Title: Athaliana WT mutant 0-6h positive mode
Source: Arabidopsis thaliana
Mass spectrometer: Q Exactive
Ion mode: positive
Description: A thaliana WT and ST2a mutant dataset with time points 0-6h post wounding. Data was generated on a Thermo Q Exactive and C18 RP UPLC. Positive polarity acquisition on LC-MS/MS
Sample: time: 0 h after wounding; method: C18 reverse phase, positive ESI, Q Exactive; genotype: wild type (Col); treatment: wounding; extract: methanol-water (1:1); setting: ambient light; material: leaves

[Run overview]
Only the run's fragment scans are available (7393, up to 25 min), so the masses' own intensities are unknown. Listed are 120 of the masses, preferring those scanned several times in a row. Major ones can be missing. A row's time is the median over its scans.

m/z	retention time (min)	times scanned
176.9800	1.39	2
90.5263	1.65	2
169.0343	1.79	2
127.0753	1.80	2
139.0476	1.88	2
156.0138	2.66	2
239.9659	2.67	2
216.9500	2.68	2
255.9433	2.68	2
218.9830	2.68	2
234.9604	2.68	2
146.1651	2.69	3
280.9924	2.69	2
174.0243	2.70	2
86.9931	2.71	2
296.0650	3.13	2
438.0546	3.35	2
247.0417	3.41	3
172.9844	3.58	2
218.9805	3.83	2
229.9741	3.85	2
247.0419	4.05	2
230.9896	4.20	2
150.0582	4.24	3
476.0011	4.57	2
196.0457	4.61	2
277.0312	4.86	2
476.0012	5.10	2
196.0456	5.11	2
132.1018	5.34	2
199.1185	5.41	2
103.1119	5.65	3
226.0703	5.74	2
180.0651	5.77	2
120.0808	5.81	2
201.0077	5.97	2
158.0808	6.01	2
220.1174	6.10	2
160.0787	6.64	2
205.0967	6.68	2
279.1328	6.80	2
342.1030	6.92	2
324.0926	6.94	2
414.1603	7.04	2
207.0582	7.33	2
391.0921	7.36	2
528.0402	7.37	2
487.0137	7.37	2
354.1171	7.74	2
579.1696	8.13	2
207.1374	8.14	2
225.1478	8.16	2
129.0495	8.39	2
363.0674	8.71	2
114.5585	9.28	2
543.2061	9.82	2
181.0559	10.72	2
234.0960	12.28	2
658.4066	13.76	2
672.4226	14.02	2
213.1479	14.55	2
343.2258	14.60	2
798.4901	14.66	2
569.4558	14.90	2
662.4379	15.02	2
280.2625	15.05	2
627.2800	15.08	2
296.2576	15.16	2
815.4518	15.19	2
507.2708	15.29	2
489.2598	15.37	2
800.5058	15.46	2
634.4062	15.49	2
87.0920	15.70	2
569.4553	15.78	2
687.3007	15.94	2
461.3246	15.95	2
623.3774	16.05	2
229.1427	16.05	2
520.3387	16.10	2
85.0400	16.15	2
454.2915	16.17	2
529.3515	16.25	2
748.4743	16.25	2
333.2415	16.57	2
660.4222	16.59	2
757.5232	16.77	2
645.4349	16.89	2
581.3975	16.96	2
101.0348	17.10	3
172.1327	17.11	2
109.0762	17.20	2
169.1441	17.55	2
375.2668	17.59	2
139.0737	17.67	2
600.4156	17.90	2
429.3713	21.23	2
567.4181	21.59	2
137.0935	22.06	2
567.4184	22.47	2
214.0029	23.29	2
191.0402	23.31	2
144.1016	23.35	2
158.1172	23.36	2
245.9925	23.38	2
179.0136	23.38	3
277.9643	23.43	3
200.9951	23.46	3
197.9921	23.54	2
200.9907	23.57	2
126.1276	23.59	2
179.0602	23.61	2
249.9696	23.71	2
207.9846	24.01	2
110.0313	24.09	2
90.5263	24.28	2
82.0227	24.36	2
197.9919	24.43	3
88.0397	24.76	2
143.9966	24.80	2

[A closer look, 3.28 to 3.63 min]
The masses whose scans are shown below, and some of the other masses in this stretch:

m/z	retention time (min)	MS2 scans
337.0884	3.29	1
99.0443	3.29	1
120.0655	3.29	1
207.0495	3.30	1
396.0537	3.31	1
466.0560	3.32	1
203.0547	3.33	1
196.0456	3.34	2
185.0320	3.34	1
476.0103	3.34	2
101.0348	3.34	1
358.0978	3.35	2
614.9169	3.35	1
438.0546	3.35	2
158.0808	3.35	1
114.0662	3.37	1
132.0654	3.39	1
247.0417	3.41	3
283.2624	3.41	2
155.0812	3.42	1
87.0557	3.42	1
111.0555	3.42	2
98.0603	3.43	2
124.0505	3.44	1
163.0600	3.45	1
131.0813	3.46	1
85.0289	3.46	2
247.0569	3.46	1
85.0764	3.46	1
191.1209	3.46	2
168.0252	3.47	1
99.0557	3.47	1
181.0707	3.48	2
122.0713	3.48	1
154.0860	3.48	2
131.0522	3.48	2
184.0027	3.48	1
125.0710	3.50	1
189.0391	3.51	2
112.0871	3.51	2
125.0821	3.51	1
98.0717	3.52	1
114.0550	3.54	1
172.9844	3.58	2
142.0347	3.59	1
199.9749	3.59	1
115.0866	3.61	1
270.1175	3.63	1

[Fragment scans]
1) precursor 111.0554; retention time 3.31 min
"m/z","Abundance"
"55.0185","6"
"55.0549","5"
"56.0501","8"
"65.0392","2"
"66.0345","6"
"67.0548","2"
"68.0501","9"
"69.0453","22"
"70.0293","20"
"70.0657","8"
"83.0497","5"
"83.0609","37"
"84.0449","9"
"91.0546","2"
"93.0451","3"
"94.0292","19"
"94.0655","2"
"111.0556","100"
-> Ion formula C5H7N2O+; adduct and structure open. (p = 0.96).
Annotated peaks: 55.0185 C3H3O+ (C2H4N2 lost); 55.0549 C4H7+ (CN2O lost); 56.0501 C3H6N+ (C2HNO lost); 66.0345 C4H4N+ (CH3NO lost); 68.0501 C4H6N+ (HNCO lost); 69.0453 C3H5N2+ (C2H2O lost); 70.0293 C3H4NO+ (C2H3N lost); 83.0609 C4H7N2+ (CO lost); 84.0449 C4H6NO+ (HCN lost); 93.0451 C5H5N2+ (H2O lost); 94.0292 C5H4NO+ (NH3 lost); 111.0556 C5H7N2O+ precursor

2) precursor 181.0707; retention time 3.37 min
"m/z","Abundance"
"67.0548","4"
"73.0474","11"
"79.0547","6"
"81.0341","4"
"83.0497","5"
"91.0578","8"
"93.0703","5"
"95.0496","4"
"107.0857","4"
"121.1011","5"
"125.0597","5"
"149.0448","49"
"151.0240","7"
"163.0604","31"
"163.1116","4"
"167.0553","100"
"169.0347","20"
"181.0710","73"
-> Likely siloxane background ion. (p = 0.95)

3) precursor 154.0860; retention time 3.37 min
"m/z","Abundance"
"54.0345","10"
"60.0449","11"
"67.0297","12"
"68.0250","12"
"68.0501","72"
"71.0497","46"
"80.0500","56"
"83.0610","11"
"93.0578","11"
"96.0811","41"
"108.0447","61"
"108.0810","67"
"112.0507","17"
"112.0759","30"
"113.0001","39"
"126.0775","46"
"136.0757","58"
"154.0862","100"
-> Ion formula C8H12NO2+; adduct and structure open. (p = 1.00).
Chance of each structure for C8H11NO2 [M+H]+: 4-Deoxypyridoxine, Cc1ncc(CO)c(C)c1O (24%); O=C1CC(O)C2=C1NCCC2 (in silico) (7%); none of these (69%)
Annotated peaks: 54.0345 C3H4N+; 60.0449 C2H6NO+ (C6H6O lost); 68.0501 C4H6N+ (C4H6O2 lost); 71.0497 C4H7O+ (C4H5NO lost); 80.0500 C5H6N+ (C3H6O2 lost); 93.0578 C6H7N+•; 96.0811 C6H10N+ (C2H2O2 lost); 108.0447 C6H6NO+ (C2H6O lost); 108.0810 C7H10N+ (CH2O2 lost); 112.0759 C6H10NO+ (C2H2O lost); 136.0757 C8H10NO+ (H2O lost); 154.0862 C8H12NO2+ precursor

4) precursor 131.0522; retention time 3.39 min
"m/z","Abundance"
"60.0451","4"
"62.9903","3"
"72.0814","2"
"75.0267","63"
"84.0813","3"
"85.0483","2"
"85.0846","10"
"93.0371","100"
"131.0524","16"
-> Ion formula C6H11OS+; adduct and structure open. (p = 0.93).
Annotated peaks: 75.0267 C3H7S+ (C3H4O lost); 93.0371 C3H9OS+ (C3H2 lost); 131.0524 C6H11OS+ precursor

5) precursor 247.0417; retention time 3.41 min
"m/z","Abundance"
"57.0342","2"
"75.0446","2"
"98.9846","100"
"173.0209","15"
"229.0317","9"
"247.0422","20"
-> Ion C7H12NaO8+, likely [M+Na]+ of C7H12O8; structure open. This scan alone may not settle the call. (p = 0.89).
Chance of each structure for C7H12O8 [M+Na]+: 2,3-dihydroxy-3-(3,4,5-trihydroxyoxolan-2-yl)propanoic acid, O=C(O)C(O)C(O)C1OC(O)C(O)C1O (9%); 2,3,4,5,6-pentahydroxy-7-oxoheptanoic acid, O=CC(O)C(O)C(O)C(O)C(O)C(=O)O (7%); 2,3,4,5-tetrahydroxyheptanedioic acid, O=C(O)CC(O)C(O)C(O)C(O)C(=O)O (5%); none of these (79%)
Annotated peaks: 229.0317 C7H10NaO7+ (H2O lost); 247.0422 C7H12NaO8+ precursor

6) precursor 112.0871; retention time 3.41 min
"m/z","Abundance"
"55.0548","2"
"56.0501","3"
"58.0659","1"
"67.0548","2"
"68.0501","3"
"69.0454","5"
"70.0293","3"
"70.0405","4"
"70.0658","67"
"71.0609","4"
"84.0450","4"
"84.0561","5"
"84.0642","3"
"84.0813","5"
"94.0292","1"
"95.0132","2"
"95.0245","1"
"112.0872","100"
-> Ion C5H10N3+, likely [M+H]+ of C5H9N3; structure open. (p = 0.83).
Annotated peaks: 56.0501 C3H6N+ (C2H4N2 lost); 68.0501 C4H6N+ (CH4N2 lost); 69.0454 C3H5N2+ (C2H5N lost); 70.0658 C4H8N+ (CH2N2 lost); 71.0609 C3H7N2+ (C2H3N lost); 84.0561 C3H6N3+ (C2H4 lost); 112.0872 C5H10N3+ precursor

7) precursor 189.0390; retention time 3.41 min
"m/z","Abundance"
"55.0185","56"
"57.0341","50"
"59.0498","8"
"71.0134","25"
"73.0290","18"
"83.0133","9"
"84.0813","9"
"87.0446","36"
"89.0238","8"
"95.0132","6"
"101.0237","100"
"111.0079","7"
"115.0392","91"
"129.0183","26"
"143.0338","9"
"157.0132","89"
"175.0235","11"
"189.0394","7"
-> Ion formula C7H9O6+; adduct and structure open. (p = 1.00).
Annotated peaks: 55.0185 C3H3O+; 57.0341 C3H5O+; 59.0498 C3H7O+; 71.0134 C3H3O2+; 73.0290 C3H5O2+; 83.0133 C4H3O2+; 87.0446 C4H7O2+; 89.0238 C3H5O3+; 95.0132 C5H3O2+ (C2H6O4 lost); 101.0237 C4H5O3+ (C3H4O3 lost); 111.0079 C5H3O3+ (C2H6O3 lost); 115.0392 C5H7O3+ (C2H2O3 lost); 129.0183 C5H5O4+ (C2H4O2 lost); 143.0338 C6H7O4+ (CH2O2 lost); 157.0132 C6H5O5+ (CH4O lost); 175.0235 C6H7O6+ (CH2 lost); 189.0394 C7H9O6+ precursor

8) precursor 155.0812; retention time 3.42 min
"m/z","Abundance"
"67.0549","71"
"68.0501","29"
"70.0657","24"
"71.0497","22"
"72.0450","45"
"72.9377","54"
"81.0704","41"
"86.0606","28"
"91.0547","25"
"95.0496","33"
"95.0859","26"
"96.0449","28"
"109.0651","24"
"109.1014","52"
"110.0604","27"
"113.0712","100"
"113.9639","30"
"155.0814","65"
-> Ion formula C7H11N2O2+; adduct and structure open. (p = 0.99).
Annotated peaks: 67.0549 C5H7+ (C2H4N2O2 lost); 68.0501 C4H6N+ (C3H5NO2 lost); 70.0657 C4H8N+ (C3H3NO2 lost); 71.0497 C4H7O+ (C3H4N2O lost); 72.0450 C3H6NO+ (C4H5NO lost); 81.0704 C6H9+ (CH2N2O2 lost); 86.0606 C4H8NO+ (C3H3NO lost); 95.0496 C6H7O+ (CH4N2O lost); 96.0449 C5H6NO+ (C2H5NO lost); 110.0604 C6H8NO+ (CH3NO lost); 113.0712 C5H9N2O+ (C2H2O lost); 155.0814 C7H11N2O2+ precursor

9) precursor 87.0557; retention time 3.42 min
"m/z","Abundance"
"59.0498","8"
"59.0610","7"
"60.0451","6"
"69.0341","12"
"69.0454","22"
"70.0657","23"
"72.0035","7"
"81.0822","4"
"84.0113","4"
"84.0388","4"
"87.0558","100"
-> Neutral losses: H2O to 69.0454, HCN to 60.0451, CO to 59.0610. Small ions: 69.0454 C3H5N2+, 60.0451 C2H6NO+, 59.0610 C2H7N2+, 59.0498 C3H7O+. No formula scored well. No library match.

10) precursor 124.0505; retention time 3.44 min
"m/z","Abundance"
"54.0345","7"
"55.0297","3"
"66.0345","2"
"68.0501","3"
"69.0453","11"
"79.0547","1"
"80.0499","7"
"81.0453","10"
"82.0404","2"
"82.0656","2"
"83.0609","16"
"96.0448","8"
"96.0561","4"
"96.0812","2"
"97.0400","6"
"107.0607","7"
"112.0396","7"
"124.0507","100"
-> Best ion formula, uncertain: C5H6N3O+. The call may need more than this one scan.

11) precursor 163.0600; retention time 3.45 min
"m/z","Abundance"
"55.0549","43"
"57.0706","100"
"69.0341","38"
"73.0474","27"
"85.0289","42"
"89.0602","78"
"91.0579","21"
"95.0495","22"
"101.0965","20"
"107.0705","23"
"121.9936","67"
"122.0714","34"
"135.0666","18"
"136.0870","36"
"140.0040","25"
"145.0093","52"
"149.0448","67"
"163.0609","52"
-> Ion formula C6H11O5+; adduct and structure open.

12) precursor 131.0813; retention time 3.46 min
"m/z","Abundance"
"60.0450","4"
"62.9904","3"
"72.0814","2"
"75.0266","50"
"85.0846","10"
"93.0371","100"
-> Best ion formula, uncertain: C5H11N2O2+. This ion alone may not settle the call. Much of the strong signal is not assigned to this ion.

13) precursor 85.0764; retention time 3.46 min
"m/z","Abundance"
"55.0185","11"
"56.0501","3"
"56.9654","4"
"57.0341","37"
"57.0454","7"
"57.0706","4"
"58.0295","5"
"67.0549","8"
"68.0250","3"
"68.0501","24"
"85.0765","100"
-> Neutral losses: NH3 to 68.0501, C2H4 to 57.0454. Small ions: 68.0501 C4H6N+, 57.0706 C4H9+, 57.0454 C2H5N2+, 56.0501 C3H6N+. No formula scored well. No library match.

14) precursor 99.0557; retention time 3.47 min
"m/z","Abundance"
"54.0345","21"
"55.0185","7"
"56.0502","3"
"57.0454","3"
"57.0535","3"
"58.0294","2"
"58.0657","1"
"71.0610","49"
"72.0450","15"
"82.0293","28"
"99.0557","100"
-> Ion C4H7N2O+, likely [M+H]+ of C4H6N2O; structure open. (p = 0.84).
Chance of each structure for C4H6N2O [M+H]+: 4-amino-1H-pyrrol-3-ol, Nc1c[nH]cc1O (13%); NC1=NCCC1=O (in silico) (12%); 5-amino-3,4-dihydropyrrol-2-one, NC1=NC(=O)CC1 (4%); 5-amino-2,4-dihydropyrrol-3-one, NC1=NCC(=O)C1 (4%); none of these (67%)
Annotated peaks: 54.0345 C3H4N+ (CH3NO lost); 55.0185 C3H3O+ (CH4N2 lost); 56.0502 C3H6N+ (HNCO lost); 57.0454 C2H5N2+ (C2H2O lost); 71.0610 C3H7N2+ (CO lost); 72.0450 C3H6NO+ (HCN lost); 82.0293 C4H4NO+ (NH3 lost); 99.0557 C4H7N2O+ precursor

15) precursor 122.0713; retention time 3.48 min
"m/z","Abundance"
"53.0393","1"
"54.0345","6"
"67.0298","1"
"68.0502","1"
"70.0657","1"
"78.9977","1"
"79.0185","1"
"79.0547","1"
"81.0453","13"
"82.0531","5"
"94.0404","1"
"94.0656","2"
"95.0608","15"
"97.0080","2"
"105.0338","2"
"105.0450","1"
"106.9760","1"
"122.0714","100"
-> Ion formula C6H8N3+; adduct and structure open. (p = 1.00).
Annotated peaks: 53.0393 C4H5+ (C2H3N3 lost); 54.0345 C3H4N+ (C3H4N2 lost); 67.0298 C3H3N2+ (C3H5N lost); 68.0502 C4H6N+ (C2H2N2 lost); 81.0453 C4H5N2+ (C2H3N lost); 94.0404 C4H4N3+ (C2H4 lost); 95.0608 C5H7N2+ (HCN lost); 105.0450 C6H5N2+ (NH3 lost); 122.0714 C6H8N3+ precursor

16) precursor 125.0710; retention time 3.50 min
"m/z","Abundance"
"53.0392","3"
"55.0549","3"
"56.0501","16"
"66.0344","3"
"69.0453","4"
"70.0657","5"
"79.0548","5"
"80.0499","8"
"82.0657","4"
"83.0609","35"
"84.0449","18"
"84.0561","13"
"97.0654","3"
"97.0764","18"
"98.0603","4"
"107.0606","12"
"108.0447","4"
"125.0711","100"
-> Ion formula C6H9N2O+; adduct and structure open. (p = 0.94).
Annotated peaks: 53.0392 C4H5+ (C2H4N2O lost); 55.0549 C4H7+ (C2H2N2O lost); 56.0501 C3H6N+ (C3H3NO lost); 66.0344 C4H4N+ (C2H5NO lost); 69.0453 C3H5N2+ (C3H4O lost); 70.0657 C4H8N+ (C2HNO lost); 80.0499 C5H6N+ (CH3NO lost); 82.0657 C5H8N+ (HNCO lost); 83.0609 C4H7N2+ (C2H2O lost); 84.0449 C4H6NO+ (C2H3N lost); 97.0764 C5H9N2+ (CO lost); 98.0603 C5H8NO+ (HCN lost); 107.0606 C6H7N2+ (H2O lost); 108.0447 C6H6NO+ (NH3 lost); 125.0711 C6H9N2O+ precursor

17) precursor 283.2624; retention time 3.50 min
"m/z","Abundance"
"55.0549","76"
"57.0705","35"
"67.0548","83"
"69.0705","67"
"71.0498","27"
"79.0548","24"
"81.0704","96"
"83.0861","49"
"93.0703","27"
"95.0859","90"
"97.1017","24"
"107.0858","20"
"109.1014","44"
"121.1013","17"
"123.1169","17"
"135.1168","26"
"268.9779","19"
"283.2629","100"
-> Ion C18H35O2+, likely [M+H]+ of C18H34O2; structure open. (p = 0.80).
Annotated peaks: 55.0549 C4H7+; 57.0705 C4H9+; 67.0548 C5H7+; 69.0705 C5H9+; 71.0498 C4H7O+; 79.0548 C6H7+; 81.0704 C6H9+; 83.0861 C6H11+; 93.0703 C7H9+; 95.0859 C7H11+; 97.1017 C7H13+; 107.0858 C8H11+; 109.1014 C8H13+; 121.1013 C9H13+; 123.1169 C9H15+; 135.1168 C10H15+; 283.2629 C18H35O2+ precursor

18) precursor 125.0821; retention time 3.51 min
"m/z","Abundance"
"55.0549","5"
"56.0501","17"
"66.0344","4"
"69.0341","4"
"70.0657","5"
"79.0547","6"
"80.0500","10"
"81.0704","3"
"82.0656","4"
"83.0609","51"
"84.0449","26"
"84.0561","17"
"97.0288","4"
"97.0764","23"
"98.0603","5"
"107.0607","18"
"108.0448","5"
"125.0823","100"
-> Ion formula C5H9N4+; adduct and structure open.

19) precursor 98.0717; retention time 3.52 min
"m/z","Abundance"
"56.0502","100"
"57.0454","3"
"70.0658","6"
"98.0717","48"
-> Ion C4H8N3+, likely [M+H]+ of C4H7N3; structure open. (p = 0.88).
Annotated peaks: 56.0502 C3H6N+ (CH2N2 lost); 98.0717 C4H8N3+ precursor

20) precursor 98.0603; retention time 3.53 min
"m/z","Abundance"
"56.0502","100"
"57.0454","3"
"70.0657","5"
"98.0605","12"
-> Ion C5H8NO+, likely [M+H]+ of C5H7NO; structure open. (p = 0.75).
Chance of each structure for C5H7NO [M+H]+: 3,5-dimethyl-1,2-oxazole, Cc1cc(C)on1 (8%); 2,5-Dimethyloxazole, Cc1cnc(C)o1 (5%); 2,4-Dimethyloxazole, Cc1coc(C)n1 (4%); 1-azabicyclo[2.2.0]hexan-3-one, O=C1CN2CCC12 (3%); none of these (80%)
Annotated peaks: 56.0502 C3H6N+ (C2H2O lost); 70.0657 C4H8N+ (CO lost); 98.0605 C5H8NO+ precursor

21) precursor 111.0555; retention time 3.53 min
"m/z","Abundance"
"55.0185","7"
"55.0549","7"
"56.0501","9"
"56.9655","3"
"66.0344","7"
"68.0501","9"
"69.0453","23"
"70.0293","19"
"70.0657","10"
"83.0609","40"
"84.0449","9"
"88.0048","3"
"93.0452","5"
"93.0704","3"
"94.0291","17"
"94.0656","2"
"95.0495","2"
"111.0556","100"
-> Ion formula C5H7N2O+; adduct and structure open. (p = 0.96).
Annotated peaks: 55.0185 C3H3O+ (C2H4N2 lost); 55.0549 C4H7+ (CN2O lost); 56.0501 C3H6N+ (C2HNO lost); 66.0344 C4H4N+ (CH3NO lost); 68.0501 C4H6N+ (HNCO lost); 69.0453 C3H5N2+ (C2H2O lost); 70.0293 C3H4NO+ (C2H3N lost); 83.0609 C4H7N2+ (CO lost); 84.0449 C4H6NO+ (HCN lost); 93.0452 C5H5N2+ (H2O lost); 94.0291 C5H4NO+ (NH3 lost); 111.0556 C5H7N2O+ precursor

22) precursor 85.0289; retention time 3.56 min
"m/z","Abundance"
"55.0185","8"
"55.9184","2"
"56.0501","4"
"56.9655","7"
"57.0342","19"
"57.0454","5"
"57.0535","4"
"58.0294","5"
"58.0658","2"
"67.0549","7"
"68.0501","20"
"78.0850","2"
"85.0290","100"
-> Ion C4H5O2+, likely [M+H]+ of C4H4O2; structure open.

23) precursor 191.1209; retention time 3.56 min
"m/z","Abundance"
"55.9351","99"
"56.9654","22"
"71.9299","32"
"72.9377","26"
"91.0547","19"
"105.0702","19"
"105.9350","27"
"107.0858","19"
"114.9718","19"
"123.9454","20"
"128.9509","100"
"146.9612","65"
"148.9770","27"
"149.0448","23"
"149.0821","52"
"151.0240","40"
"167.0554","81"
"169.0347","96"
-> No formula scored well. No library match.

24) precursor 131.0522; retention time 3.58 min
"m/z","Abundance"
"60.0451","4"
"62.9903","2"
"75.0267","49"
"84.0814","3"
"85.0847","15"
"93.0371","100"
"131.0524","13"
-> Ion formula C6H11OS+; adduct and structure open. (p = 0.93).
Annotated peaks: 75.0267 C3H7S+ (C3H4O lost); 93.0371 C3H9OS+ (C3H2 lost); 131.0524 C6H11OS+ precursor

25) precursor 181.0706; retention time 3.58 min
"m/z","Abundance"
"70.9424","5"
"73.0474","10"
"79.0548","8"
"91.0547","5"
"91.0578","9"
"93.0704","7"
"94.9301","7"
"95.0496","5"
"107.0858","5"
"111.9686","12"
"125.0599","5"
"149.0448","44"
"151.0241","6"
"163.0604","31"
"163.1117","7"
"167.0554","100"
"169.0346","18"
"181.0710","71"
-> Likely siloxane background ion. (p = 0.95)

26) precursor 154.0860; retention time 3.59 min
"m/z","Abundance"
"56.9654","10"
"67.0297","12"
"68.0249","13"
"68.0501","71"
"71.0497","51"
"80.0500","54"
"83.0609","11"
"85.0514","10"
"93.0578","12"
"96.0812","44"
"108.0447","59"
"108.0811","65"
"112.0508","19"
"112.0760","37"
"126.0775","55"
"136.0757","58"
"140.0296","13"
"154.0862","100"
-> Ion formula C8H12NO2+; adduct and structure open. (p = 1.00).
Annotated peaks: 68.0501 C4H6N+ (C4H6O2 lost); 71.0497 C4H7O+ (C4H5NO lost); 80.0500 C5H6N+ (C3H6O2 lost); 93.0578 C6H7N+•; 96.0812 C6H10N+ (C2H2O2 lost); 108.0447 C6H6NO+ (C2H6O lost); 108.0811 C7H10N+ (CH2O2 lost); 112.0760 C6H10NO+ (C2H2O lost); 136.0757 C8H10NO+ (H2O lost); 154.0862 C8H12NO2+ precursor

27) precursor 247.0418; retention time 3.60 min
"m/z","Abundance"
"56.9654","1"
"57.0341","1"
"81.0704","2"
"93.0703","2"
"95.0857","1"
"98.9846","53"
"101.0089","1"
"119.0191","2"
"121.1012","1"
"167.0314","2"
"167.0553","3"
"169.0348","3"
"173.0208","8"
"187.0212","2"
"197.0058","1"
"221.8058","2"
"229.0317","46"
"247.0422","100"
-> Ion C7H12NaO8+, likely [M+Na]+ of C7H12O8; structure open. This scan alone may not settle the call. (p = 0.87).
Chance of each structure for C7H12O8 [M+Na]+: 2,3-dihydroxy-3-(3,4,5-trihydroxyoxolan-2-yl)propanoic acid, O=C(O)C(O)C(O)C1OC(O)C(O)C1O (9%); 2,3,4,5,6-pentahydroxy-7-oxoheptanoic acid, O=CC(O)C(O)C(O)C(O)C(O)C(=O)O (7%); 2,3,4,5-tetrahydroxyheptanedioic acid, O=C(O)CC(O)C(O)C(O)C(O)C(=O)O (5%); none of these (79%)
Annotated peaks: 167.0553 C5H11O6+ (C2HNaO2 lost); 169.0348 C4H9O7+ (C3H3NaO lost); 229.0317 C7H10NaO7+ (H2O lost); 247.0422 C7H12NaO8+ precursor

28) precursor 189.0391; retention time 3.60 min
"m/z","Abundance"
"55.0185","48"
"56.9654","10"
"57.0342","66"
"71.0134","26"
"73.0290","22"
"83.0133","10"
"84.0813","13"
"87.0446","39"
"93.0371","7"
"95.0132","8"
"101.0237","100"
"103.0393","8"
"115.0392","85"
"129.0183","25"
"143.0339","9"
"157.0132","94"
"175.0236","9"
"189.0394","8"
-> Formula only (level 4): ion C7H9O6+; adduct uncertain.
Annotated peaks: 55.0185 C3H3O+; 57.0342 C3H5O+; 71.0134 C3H3O2+; 73.0290 C3H5O2+; 83.0133 C4H3O2+; 87.0446 C4H7O2+; 95.0132 C5H3O2+ (C2H6O4 lost); 101.0237 C4H5O3+ (C3H4O3 lost); 103.0393 C4H7O3+ (C3H2O3 lost); 115.0392 C5H7O3+ (C2H2O3 lost); 129.0183 C5H5O4+ (C2H4O2 lost); 143.0339 C6H7O4+ (CH2O2 lost); 157.0132 C6H5O5+ (CH4O lost); 175.0236 C6H7O6+ (CH2 lost); 189.0394 C7H9O6+ precursor

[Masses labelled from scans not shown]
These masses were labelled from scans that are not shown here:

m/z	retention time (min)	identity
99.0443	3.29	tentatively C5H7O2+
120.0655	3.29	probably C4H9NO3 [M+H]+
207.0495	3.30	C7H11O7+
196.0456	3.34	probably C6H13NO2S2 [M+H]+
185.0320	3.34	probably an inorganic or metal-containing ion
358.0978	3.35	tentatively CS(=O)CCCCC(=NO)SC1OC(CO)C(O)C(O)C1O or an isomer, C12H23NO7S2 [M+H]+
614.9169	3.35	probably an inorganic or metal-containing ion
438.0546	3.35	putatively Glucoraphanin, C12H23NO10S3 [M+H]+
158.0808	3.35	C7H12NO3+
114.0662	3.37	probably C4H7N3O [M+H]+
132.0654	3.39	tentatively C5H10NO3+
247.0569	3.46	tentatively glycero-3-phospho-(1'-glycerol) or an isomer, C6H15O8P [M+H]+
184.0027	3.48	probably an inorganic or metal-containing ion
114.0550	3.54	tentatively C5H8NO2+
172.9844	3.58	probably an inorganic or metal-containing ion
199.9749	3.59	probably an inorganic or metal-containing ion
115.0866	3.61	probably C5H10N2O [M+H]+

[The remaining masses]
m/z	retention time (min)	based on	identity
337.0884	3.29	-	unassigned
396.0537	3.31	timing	probably [M+K]+ of the molecule that gives 358.0978 (tentatively CS(=O)CCCCC(=NO)SC1OC(CO)C(O)C(O)C1O or an isomer)
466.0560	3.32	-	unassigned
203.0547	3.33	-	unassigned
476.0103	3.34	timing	probably [M+K]+ of the molecule that gives 438.0546 (putatively Glucoraphanin)
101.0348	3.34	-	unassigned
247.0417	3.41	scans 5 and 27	probably C7H12O8 [M+Na]+
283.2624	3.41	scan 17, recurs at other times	probably C18H34O2 [M+H]+ (perhaps background, or a peak's tail)
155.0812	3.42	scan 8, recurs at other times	C7H11N2O2+ (perhaps background, or a peak's tail)
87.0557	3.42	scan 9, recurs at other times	unassigned (perhaps background, or a peak's tail)
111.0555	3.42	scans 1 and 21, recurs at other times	C5H7N2O+ (perhaps background, or a peak's tail)
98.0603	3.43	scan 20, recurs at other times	probably C5H7NO [M+H]+ (perhaps background, or a peak's tail)
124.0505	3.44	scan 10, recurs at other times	tentatively C5H6N3O+ (perhaps background, or a peak's tail)
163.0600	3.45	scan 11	probably C6H11O5+
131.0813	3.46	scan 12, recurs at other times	tentatively C5H11N2O2+ (the spectrum may be mixed) (perhaps background, or a peak's tail)
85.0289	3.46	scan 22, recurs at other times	probably C4H4O2 [M+H]+ (perhaps background, or a peak's tail)
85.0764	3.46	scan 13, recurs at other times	unassigned (perhaps background, or a peak's tail)
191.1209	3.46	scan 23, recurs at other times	unassigned (perhaps background, or a peak's tail)
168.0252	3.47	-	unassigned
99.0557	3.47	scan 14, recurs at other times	probably C4H6N2O [M+H]+ (perhaps background, or a peak's tail)
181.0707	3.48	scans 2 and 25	probably a siloxane background ion
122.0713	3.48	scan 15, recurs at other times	C6H8N3+ (perhaps background, or a peak's tail)
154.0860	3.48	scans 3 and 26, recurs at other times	C8H12NO2+ (perhaps background, or a peak's tail)
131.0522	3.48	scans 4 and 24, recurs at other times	C6H11OS+ (perhaps background, or a peak's tail)
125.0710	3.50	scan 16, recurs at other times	C6H9N2O+ (perhaps background, or a peak's tail)
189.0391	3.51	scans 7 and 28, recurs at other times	C7H9O6+ (perhaps background, or a peak's tail)
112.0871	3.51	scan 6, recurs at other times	probably C5H9N3 [M+H]+ (perhaps background, or a peak's tail)
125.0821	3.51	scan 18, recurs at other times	probably C5H9N4+ (perhaps background, or a peak's tail)
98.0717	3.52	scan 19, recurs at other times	probably C4H7N3 [M+H]+ (perhaps background, or a peak's tail)
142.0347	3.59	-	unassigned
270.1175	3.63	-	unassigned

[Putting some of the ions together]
- At 3.35 min, 2 masses probably come from one molecule, tentatively CS(=O)CCCCC(=NO)SC1OC(CO)C(O)C(O)C1O or an isomer (C12H23NO7S2): 358.0978 [M+H]+ and 396.0537 [M+K]+.
- At 3.35 min, 2 masses probably come from one molecule, putatively Glucoraphanin (C12H23NO10S3): 438.0546 [M+H]+ and 476.0103 [M+K]+.